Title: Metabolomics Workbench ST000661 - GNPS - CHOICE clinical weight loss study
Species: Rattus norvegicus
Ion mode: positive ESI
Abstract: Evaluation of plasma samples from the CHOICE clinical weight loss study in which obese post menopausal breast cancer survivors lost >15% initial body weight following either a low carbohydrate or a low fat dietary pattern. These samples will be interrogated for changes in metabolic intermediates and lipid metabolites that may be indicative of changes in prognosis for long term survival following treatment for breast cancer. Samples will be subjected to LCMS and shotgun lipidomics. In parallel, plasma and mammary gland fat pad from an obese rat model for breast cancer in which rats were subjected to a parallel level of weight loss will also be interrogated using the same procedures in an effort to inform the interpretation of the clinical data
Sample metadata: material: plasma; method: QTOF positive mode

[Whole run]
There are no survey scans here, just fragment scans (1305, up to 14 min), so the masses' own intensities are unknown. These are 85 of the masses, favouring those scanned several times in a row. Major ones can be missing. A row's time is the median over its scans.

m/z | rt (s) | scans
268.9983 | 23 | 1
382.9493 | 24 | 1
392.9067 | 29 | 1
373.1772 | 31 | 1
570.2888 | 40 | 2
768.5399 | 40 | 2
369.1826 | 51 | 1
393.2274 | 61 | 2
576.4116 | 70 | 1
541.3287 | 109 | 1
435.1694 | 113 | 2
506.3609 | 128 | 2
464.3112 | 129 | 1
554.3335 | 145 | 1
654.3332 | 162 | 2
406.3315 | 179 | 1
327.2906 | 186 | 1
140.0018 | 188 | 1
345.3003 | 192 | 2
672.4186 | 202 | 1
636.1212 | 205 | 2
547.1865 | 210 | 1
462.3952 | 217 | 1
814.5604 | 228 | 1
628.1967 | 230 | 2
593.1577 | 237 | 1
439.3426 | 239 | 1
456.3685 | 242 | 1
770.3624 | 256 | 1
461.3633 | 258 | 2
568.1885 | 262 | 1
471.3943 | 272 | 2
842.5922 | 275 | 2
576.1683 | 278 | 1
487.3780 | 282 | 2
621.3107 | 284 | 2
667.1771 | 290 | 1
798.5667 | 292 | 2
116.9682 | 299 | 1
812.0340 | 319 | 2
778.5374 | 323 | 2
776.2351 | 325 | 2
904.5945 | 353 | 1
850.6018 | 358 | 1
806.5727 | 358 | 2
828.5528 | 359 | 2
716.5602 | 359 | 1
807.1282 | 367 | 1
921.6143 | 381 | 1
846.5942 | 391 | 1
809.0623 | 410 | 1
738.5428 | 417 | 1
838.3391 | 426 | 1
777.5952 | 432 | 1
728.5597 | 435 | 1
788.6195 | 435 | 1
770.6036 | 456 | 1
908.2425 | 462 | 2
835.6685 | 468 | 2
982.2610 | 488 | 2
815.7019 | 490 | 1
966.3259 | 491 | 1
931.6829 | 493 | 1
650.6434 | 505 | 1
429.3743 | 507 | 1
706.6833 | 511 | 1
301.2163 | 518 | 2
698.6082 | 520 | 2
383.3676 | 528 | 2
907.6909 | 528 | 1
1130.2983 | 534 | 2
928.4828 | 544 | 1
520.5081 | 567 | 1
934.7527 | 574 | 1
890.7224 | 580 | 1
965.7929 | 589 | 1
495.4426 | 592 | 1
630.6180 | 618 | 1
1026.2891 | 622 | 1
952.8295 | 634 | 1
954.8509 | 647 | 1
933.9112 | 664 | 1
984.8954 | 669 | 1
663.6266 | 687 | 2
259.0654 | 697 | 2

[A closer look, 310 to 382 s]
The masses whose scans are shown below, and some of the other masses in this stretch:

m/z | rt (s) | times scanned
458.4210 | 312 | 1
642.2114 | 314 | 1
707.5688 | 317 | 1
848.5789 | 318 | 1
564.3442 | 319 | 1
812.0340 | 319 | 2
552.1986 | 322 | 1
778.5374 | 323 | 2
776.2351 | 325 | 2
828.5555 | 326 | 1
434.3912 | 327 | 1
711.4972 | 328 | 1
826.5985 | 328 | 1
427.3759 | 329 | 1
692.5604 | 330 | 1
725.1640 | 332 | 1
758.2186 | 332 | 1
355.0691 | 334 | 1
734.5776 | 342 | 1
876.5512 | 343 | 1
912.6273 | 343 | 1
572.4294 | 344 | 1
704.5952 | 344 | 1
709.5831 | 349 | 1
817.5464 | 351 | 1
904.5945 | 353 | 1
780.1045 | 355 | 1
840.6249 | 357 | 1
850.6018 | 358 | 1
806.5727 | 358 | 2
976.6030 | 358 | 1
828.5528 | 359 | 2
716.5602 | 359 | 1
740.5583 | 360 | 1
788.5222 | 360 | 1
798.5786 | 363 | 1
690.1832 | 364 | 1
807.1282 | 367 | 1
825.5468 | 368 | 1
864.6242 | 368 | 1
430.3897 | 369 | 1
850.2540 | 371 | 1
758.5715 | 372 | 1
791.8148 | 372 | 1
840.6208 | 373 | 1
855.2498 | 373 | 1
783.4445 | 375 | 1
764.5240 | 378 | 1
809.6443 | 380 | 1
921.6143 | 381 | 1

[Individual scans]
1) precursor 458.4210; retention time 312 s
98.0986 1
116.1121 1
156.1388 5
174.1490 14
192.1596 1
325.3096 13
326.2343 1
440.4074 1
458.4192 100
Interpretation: Likely formula C27H55NO4 ([M+H]+, ion C27H56NO4+). Confidence 0.94.
Structure candidates for C27H55NO4 [M+H]+, most likely first:
  CCCCCCCCCCCCCCCCCC(=O)OC(C)CN(CC(C)O)CC(C)O (in silico), p=0.10
  something else, p=0.90
Peaks:
  458.4192 C27H56NO4+ (precursor)
  440.4074 C27H54NO3+ loss of H2O
  325.3096 C21H41O2+
  192.1596 C9H22NO3+
  174.1490 C9H20NO2+
  156.1388 C9H18NO+

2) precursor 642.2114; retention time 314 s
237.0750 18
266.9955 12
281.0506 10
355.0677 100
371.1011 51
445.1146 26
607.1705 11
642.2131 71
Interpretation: Reads as siloxane background ion. Confidence 0.95.

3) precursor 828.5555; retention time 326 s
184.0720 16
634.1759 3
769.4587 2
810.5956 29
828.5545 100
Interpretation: Level 3: PC 40:9 | C48H78NO8P | [M+H]+.

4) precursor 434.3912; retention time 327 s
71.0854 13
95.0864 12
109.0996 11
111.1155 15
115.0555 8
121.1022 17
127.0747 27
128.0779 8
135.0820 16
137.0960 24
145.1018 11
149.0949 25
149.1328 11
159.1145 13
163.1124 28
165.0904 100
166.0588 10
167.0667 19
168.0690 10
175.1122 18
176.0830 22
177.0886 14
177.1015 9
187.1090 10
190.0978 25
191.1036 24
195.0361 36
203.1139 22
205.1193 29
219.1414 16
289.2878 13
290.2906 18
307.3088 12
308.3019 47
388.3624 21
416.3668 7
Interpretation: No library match. No confident formula. Low-mass fragments fit 163.1124 C11H15O+, 149.1328 C11H17+, 145.1018 C11H13+, 121.1022 C9H13+, 95.0864 C7H11+, 71.0854 C5H11+.

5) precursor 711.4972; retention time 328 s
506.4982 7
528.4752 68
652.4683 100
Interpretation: Best ion formula, uncertain: C40H72O8P+. This ion alone may not settle the call.

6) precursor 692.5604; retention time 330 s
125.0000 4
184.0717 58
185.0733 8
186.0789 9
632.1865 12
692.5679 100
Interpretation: ether phosphatidylcholine; PC O-30:0; C38H78NO7P; [M+H]+.
Peaks:
  692.5679 C38H79NO7P+ (precursor)
  125.0000 C2H6O4P+

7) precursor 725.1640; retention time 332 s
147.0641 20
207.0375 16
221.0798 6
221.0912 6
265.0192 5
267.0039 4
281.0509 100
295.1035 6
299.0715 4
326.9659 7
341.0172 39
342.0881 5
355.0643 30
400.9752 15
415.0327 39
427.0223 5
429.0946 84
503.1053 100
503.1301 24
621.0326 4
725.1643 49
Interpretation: Reads as siloxane background ion. Confidence 0.95.

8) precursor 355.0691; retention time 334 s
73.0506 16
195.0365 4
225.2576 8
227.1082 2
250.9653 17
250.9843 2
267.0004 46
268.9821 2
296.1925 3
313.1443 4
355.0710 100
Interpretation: Reads as siloxane background ion. Confidence 0.95.

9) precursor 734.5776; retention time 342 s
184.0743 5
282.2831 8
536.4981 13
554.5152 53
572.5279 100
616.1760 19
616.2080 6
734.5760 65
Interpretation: Likely formula C40H79NO10 ([M+H]+, ion C40H80NO10+). Confidence 1.00.
Peaks:
  734.5760 C40H80NO10+ (precursor)
  572.5279 C34H70NO5+
  554.5152 C34H68NO4+
  536.4981 C38H64O+•

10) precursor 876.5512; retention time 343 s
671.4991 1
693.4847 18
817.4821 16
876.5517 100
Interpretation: Likely formula C50H80NO8P ([M+Na]+, ion C50H80NNaO8P+). Confidence 0.91.
Peaks:
  876.5517 C50H80NNaO8P+ (precursor)
  817.4821 C47H71NaO8P+ loss of C3H9N

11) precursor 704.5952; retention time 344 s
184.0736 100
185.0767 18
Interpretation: Best ion formula, uncertain: C40H83NO6P+. Confidence 0.53.
Peaks:
  184.0736 C5H15NO4P+

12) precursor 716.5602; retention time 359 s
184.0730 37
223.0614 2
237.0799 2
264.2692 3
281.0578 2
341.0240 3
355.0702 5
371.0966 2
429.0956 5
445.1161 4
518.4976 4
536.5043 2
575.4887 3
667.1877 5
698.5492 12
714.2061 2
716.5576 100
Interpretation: ether phosphatidylcholine; PC O-32:2; C40H78NO7P; [M+H]+. Only the total of carbons and double bonds is known.
Peaks:
  716.5576 C40H79NO7P+ (precursor)
  698.5492 C40H77NO6P+ loss of H2O
  536.5043 C34H66NO3+
  264.2692 C18H34N+
  184.0730 C5H15NO4P+

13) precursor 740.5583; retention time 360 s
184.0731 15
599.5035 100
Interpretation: Ion formula C42H79NO7P+; adduct and structure open. Confidence 0.91.
Peaks:
  599.5035 C39H67O4+
  184.0731 C5H15NO4P+

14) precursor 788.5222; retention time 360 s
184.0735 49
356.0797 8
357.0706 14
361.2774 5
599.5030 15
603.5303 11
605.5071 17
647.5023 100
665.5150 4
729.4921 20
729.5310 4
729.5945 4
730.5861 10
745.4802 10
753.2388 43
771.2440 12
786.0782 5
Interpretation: Ion formula C45H75NO8P+; adduct and structure open.

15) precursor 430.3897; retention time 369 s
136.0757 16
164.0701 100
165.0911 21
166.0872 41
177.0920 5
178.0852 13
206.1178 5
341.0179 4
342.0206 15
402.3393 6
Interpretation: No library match. Ranked ion formulas (unconfirmed): C25H52NO4+ 0.69. If C25H52NO4+: assigned ions: 165.0911 C10H13O2+, 136.0757 C8H10NO+.

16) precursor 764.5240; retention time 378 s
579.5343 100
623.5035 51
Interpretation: Lipid: PE 38:6 (C43H74NO8P, [M+H]+).
Peaks:
  623.5035 C41H67O4+
  579.5343 C37H71O4+

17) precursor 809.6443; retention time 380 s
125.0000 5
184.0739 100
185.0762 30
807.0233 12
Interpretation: Tentatively the lipid SM 42:5;O2 (C47H87N2O6P, [M+H]+). The selected precursor is its M+2 isotope peak. Confidence 0.52.

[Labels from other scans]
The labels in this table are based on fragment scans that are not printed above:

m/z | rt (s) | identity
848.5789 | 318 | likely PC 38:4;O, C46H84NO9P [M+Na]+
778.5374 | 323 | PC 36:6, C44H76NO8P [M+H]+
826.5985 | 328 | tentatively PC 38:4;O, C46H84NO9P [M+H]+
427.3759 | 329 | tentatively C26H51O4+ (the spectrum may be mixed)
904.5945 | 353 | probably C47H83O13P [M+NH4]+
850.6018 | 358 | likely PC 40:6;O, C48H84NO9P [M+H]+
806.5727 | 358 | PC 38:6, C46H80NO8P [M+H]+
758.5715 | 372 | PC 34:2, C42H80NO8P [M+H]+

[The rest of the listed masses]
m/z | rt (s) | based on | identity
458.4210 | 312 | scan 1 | probably C27H55NO4 [M+H]+
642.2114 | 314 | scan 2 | probably a siloxane background ion
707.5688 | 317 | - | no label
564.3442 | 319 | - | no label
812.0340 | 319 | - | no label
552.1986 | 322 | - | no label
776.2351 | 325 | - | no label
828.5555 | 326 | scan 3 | PC 40:9, C48H78NO8P [M+H]+
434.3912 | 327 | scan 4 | no label
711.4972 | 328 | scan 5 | tentatively C40H72O8P+
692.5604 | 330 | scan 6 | PC O-30:0, C38H78NO7P [M+H]+
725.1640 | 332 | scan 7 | probably a siloxane background ion
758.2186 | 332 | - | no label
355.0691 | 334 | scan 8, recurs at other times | probably a siloxane background ion (perhaps background, or a peak's tail)
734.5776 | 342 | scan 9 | probably C40H79NO10 [M+H]+
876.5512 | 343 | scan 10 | probably C50H80NO8P [M+Na]+
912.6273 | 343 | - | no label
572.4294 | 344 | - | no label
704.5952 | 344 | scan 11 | tentatively C40H83NO6P+
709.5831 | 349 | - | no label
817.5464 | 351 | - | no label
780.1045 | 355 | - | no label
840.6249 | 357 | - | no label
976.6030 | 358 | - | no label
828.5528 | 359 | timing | probably [M+Na]+ of the molecule that gives 806.5727 (PC 38:6)
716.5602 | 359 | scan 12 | PC O-32:2, C40H78NO7P [M+H]+
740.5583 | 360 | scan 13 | C42H79NO7P+
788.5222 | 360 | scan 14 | probably C45H75NO8P+
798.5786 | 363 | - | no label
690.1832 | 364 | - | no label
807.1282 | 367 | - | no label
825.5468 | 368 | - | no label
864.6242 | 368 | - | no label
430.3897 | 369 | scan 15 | no label
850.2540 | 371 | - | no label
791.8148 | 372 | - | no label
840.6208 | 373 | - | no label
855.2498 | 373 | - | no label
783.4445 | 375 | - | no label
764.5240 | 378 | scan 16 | PE 38:6, C43H74NO8P [M+H]+
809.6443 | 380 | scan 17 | perhaps an isotope peak of C47H88N2O6P+
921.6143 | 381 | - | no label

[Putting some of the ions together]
- At 358 s, 2 masses probably come from one molecule, PC 38:6 (C46H80NO8P): 806.5727 [M+H]+ and 828.5528 [M+Na]+.